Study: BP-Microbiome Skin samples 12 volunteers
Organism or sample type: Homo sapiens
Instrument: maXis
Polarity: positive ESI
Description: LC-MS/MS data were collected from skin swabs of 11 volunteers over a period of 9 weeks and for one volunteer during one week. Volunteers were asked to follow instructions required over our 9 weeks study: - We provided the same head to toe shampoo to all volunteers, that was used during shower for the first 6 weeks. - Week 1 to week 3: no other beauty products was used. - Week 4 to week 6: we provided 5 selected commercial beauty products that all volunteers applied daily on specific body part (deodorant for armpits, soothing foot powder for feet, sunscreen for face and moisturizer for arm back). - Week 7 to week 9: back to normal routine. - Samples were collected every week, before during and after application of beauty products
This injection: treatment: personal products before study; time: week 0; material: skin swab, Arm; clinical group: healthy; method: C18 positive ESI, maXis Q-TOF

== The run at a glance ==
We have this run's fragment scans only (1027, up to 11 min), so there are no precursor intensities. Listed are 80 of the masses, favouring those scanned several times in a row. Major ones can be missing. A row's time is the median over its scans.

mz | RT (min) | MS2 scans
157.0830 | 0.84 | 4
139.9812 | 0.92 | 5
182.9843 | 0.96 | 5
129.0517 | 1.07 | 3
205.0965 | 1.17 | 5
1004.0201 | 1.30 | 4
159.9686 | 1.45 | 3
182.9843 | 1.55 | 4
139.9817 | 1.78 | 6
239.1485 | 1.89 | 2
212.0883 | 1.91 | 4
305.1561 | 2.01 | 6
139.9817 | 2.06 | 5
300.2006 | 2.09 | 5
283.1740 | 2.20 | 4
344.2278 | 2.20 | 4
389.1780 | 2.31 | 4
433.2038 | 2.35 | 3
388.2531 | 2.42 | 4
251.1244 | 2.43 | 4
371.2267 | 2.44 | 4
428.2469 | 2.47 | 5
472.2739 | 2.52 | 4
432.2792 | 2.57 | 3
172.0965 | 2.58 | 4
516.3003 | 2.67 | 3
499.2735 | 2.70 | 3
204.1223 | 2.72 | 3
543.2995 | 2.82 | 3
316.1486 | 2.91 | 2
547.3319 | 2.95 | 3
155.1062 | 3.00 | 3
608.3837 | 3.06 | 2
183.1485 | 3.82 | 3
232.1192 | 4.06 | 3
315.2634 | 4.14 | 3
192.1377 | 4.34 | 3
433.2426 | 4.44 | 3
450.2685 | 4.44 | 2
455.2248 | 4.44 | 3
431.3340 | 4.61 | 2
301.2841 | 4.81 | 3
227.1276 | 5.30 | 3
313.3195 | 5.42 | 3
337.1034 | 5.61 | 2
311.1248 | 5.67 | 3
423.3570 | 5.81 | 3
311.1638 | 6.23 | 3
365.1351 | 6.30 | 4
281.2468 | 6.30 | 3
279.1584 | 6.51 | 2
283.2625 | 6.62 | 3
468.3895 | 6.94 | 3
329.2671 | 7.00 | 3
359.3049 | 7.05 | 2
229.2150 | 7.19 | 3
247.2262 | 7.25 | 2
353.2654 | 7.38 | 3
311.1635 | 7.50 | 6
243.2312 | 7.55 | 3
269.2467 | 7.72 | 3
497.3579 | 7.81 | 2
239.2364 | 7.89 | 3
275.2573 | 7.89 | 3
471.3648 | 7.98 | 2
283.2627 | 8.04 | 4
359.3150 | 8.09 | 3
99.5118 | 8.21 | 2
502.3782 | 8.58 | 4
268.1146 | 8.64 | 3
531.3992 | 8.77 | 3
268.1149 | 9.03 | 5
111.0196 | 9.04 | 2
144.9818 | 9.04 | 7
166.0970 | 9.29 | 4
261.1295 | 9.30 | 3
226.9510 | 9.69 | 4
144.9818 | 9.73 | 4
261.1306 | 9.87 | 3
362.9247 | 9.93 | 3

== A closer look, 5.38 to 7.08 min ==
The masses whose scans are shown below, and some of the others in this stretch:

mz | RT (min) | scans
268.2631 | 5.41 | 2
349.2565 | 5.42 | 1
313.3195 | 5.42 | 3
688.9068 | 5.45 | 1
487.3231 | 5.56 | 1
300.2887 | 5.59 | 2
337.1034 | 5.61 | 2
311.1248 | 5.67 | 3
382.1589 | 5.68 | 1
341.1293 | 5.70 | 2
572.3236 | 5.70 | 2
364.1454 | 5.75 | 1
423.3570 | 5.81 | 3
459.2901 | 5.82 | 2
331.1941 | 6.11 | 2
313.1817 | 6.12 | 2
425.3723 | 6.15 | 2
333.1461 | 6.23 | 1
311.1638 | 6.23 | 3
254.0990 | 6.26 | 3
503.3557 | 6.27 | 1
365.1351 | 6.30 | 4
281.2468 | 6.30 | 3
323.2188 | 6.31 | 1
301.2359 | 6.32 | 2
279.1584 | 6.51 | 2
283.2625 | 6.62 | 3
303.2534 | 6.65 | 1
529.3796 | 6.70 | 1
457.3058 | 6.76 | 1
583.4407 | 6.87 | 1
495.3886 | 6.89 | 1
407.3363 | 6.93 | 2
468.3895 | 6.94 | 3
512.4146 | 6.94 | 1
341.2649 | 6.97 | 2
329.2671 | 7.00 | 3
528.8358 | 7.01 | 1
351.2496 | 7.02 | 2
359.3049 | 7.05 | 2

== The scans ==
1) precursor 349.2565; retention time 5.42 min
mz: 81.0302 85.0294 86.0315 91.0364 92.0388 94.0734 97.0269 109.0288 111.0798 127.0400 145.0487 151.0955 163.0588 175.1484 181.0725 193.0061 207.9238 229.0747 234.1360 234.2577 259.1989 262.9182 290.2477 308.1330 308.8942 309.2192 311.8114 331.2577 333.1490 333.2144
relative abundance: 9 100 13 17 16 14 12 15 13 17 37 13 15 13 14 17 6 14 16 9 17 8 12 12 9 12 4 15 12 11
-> Ion formula probably C18H37O6+. A better scan would help confirm this.
Annotated peaks: m/z 85.0294 C4H5O2+; m/z 97.0269 C5H5O2+; m/z 109.0288 C6H5O2+; m/z 111.0798 C7H11O+; m/z 127.0400 C6H7O3+; m/z 145.0487 C6H9O4+; m/z 151.0955 C6H15O4+ (C12H22O2 lost); m/z 163.0588 C6H11O5+ (C12H26O lost); m/z 175.1484 C13H19+
Ranked candidates for C18H36O6 [M+H]+: Lauryl glucoside, CCCCCCCCCCCCOC1OC(CO)C(O)C(O)C1O (23%); 2-dodecan-2-yloxy-6-(hydroxymethyl)oxane-3,4,5-triol, CCCCCCCCCCC(C)OC1OC(CO)C(O)C(O)C1O (12%); 3-dodecoxy-6-(hydroxymethyl)oxane-2,4,5-triol, CCCCCCCCCCCCOC1C(O)OC(CO)C(O)C1O (3%); 2-[(1R)-1,2-dihydroxyethyl]-5-dodecoxyoxolane-3,4-diol, CCCCCCCCCCCCOC1OC(C(O)CO)C(O)C1O (3%); none of these (59%)

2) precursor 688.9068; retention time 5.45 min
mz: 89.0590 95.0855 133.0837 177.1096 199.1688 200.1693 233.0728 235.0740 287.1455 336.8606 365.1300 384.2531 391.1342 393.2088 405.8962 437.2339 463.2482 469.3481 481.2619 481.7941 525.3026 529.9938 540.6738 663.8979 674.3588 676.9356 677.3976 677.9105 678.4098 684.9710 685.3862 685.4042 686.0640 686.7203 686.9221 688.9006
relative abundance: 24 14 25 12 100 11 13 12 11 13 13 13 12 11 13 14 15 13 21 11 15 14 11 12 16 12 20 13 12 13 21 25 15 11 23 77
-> By mass alone: 95.0855 C7H11+, 89.0590 C4H9O2+.

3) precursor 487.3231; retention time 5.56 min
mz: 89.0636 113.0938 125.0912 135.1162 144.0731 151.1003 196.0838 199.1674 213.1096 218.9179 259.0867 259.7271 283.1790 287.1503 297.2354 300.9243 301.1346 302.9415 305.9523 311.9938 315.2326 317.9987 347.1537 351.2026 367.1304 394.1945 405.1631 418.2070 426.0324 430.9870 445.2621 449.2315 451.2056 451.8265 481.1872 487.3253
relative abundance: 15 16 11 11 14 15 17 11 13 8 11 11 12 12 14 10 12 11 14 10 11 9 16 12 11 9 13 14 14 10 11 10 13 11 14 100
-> Ion formula C24H48NaO8+; adduct and structure open. This ion alone may not settle the call. Some main peaks are unassigned, so the spectrum may be mixed.

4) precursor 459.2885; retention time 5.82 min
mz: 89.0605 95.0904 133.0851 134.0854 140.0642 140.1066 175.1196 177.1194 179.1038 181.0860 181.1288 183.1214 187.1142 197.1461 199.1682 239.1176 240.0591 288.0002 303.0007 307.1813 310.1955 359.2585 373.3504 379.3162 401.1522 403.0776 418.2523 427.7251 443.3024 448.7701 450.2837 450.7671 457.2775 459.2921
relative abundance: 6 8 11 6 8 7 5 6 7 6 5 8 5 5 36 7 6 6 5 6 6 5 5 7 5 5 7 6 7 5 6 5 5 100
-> Ion formula probably C22H44NaO8+. This ion alone may not settle the call.

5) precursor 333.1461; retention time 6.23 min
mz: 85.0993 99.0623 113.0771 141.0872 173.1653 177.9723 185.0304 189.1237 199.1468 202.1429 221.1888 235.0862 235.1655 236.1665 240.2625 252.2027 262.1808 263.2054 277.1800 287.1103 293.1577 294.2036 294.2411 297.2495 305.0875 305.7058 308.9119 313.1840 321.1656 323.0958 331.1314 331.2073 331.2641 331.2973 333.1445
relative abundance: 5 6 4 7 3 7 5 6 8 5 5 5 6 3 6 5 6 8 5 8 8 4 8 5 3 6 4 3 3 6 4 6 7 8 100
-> Ion formula C20H22NaO3+; adduct and structure open. This ion alone may not settle the call.

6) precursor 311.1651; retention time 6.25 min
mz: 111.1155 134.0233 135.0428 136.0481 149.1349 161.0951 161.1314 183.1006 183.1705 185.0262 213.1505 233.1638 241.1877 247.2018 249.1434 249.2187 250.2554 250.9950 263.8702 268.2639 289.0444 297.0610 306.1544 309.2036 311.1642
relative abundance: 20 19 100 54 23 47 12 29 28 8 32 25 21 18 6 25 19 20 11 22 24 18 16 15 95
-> Tentatively Avobenzone, COc1ccc(C(=O)CC(=O)c2ccc(C(C)(C)C)cc2)cc1 (C20H22O3, [M+H]+).

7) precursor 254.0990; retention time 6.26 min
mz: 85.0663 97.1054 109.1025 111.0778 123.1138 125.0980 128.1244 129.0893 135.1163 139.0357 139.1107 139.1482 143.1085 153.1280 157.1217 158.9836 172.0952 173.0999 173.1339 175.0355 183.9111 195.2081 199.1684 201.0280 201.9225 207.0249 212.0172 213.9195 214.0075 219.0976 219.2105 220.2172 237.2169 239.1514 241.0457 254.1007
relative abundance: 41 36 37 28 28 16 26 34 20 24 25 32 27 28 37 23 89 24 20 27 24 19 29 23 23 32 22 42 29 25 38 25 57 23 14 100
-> By mass alone: 109.1025 C8H13+.

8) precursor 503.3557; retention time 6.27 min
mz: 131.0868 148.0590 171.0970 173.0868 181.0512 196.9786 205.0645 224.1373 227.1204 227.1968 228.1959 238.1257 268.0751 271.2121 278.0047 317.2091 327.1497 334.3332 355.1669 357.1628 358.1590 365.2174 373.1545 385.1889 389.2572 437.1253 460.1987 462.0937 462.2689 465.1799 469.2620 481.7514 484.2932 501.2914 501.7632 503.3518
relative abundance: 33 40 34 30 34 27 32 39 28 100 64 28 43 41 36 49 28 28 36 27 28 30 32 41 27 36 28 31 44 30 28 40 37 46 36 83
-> Ion formula probably C25H52NaO8+. This ion alone may not settle the call. Some main peaks are unassigned, so the spectrum may be mixed.

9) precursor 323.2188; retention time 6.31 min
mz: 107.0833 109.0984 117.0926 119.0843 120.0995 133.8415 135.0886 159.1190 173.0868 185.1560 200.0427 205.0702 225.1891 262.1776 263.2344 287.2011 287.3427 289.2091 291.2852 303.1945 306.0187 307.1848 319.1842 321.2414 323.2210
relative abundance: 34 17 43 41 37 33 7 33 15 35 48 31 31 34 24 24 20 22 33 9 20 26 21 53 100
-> Ion formula C17H32NaO4+; adduct and structure open. This ion alone may not settle the call. Some main peaks are unassigned, so the spectrum may be mixed.

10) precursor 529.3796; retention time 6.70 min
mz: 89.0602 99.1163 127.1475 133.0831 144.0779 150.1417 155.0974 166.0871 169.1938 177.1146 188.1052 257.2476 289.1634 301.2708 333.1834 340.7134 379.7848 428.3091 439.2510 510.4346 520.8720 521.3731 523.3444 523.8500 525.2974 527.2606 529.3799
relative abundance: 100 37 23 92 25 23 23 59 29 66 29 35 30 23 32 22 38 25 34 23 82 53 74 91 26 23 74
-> By mass alone: 169.1938 C12H25+, 127.1475 C9H19+, 99.1163 C7H15+, 89.0602 C4H9O2+.

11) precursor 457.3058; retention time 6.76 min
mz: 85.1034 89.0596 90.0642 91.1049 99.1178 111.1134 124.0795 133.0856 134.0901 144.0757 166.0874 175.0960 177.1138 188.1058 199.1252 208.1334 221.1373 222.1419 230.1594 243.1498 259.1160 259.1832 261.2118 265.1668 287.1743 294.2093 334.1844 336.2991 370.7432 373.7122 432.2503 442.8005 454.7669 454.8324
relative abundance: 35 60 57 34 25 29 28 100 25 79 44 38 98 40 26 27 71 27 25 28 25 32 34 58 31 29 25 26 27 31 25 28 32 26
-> By mass alone: 99.1178 C7H15+, 89.0596 C4H9O2+.

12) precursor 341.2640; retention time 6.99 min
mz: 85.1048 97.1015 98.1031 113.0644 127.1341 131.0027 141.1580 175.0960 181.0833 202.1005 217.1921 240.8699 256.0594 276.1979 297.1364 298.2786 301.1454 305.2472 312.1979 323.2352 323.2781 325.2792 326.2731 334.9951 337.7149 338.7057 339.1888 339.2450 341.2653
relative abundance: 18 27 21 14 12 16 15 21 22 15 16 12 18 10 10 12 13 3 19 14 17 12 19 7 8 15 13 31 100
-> Ion formula probably C18H38NaO4+. This ion alone may not settle the call. Some main peaks are unassigned, so the spectrum may be mixed.

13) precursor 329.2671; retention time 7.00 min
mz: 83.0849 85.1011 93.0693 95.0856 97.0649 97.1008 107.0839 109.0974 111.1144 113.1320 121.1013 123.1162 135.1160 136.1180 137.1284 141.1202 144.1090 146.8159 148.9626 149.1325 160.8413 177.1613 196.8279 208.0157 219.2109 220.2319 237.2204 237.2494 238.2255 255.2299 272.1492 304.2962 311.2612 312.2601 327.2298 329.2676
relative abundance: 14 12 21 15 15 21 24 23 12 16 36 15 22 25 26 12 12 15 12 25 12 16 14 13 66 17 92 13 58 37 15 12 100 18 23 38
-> Ion formula C19H37O4+; adduct and structure open. A better scan would help confirm this.

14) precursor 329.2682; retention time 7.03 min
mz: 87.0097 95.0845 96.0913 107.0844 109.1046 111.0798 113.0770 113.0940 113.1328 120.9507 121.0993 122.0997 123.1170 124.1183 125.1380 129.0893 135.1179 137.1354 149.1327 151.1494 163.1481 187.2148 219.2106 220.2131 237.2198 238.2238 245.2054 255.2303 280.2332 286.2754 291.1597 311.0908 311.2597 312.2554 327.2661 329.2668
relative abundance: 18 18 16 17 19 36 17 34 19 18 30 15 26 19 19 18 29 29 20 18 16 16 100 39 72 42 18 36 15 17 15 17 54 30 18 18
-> Likely the lipid MG 16:1 (C19H36O4, [M+H]+). Some main peaks are unassigned, so the spectrum may be mixed.

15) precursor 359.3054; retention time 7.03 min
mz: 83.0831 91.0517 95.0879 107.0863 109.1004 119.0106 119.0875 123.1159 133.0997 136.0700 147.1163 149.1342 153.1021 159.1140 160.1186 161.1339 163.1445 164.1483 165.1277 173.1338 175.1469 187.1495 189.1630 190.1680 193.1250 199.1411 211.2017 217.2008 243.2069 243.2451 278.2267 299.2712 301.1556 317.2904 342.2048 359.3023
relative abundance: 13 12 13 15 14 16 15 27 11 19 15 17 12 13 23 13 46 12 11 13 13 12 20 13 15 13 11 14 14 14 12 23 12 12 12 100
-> Ion formula C23H39N2O+; adduct and structure open. A better scan would help confirm this. Some main peaks are unassigned, so the spectrum may be mixed.

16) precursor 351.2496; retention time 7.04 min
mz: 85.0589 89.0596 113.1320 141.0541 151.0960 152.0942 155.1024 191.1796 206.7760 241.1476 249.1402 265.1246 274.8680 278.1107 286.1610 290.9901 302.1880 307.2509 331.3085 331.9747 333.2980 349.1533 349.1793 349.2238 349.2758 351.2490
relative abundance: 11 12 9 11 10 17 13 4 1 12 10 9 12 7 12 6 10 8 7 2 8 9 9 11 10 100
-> Comes out with scan 14, and the two masses fit one molecule, C19H36O4, as [M+H]+ there and [M+Na]+ here. So this ion is probably C19H36NaO4+.

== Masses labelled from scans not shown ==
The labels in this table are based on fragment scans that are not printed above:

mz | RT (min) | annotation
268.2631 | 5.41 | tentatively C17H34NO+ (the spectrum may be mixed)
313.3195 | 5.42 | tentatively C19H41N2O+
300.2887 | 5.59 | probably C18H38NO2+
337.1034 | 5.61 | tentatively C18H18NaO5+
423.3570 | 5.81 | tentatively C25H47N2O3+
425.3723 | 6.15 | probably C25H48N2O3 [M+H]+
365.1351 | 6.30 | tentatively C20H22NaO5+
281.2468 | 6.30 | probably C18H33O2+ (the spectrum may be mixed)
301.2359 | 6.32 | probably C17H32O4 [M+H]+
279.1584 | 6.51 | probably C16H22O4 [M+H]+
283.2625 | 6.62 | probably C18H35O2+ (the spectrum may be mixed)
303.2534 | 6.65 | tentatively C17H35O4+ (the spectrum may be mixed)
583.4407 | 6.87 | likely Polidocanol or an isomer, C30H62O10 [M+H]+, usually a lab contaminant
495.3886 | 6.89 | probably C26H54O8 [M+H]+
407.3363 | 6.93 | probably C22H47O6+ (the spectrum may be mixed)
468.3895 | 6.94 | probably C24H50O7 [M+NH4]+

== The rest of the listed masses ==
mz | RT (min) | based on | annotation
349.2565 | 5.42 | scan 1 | tentatively C18H37O6+
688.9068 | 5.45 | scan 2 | not assigned
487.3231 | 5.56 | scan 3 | probably C24H48NaO8+ (the spectrum may be mixed)
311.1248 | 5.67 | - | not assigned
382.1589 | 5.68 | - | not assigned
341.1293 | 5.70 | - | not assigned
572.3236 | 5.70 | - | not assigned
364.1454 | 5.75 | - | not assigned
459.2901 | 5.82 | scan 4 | tentatively C22H44NaO8+
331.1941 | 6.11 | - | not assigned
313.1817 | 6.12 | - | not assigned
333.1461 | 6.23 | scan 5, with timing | probably [M+Na]+ of the molecule that gives 311.1638 (tentatively Avobenzone)
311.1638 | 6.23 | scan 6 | tentatively Avobenzone, C20H22O3 [M+H]+
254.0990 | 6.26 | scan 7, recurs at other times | not assigned (perhaps background, or a peak's tail)
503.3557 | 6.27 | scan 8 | tentatively C25H52NaO8+ (the spectrum may be mixed)
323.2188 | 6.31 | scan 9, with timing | probably [M+Na]+ of the molecule that gives 301.2359 (C17H32O4)
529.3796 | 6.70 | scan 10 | not assigned
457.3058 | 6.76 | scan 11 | not assigned
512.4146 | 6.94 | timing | probably [M+NH4]+ of the molecule that gives 495.3886 (C26H54O8)
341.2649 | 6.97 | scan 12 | tentatively C18H38NaO4+ (the spectrum may be mixed)
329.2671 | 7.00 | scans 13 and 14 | likely MG 16:1, C19H36O4 [M+H]+ (the spectrum may be mixed)
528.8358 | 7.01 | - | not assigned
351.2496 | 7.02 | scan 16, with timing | probably [M+Na]+ of the molecule that gives 329.2671 (likely MG 16:1)
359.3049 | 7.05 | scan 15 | probably C23H39N2O+ (the spectrum may be mixed)

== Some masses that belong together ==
- At 6.23 min, 2 masses probably come from one molecule, tentatively Avobenzone (C20H22O3): 311.1638 [M+H]+ and 333.1461 [M+Na]+.
- At 6.32 min, 2 masses probably come from one molecule, C17H32O4: 301.2359 [M+H]+ and 323.2188 [M+Na]+.
- At 6.89 min, 2 masses probably come from one molecule, C26H54O8: 495.3886 [M+H]+ and 512.4146 [M+NH4]+.
- At 7.00 min, 2 masses probably come from one molecule, likely MG 16:1 (C19H36O4): 329.2671 [M+H]+ and 351.2496 [M+Na]+.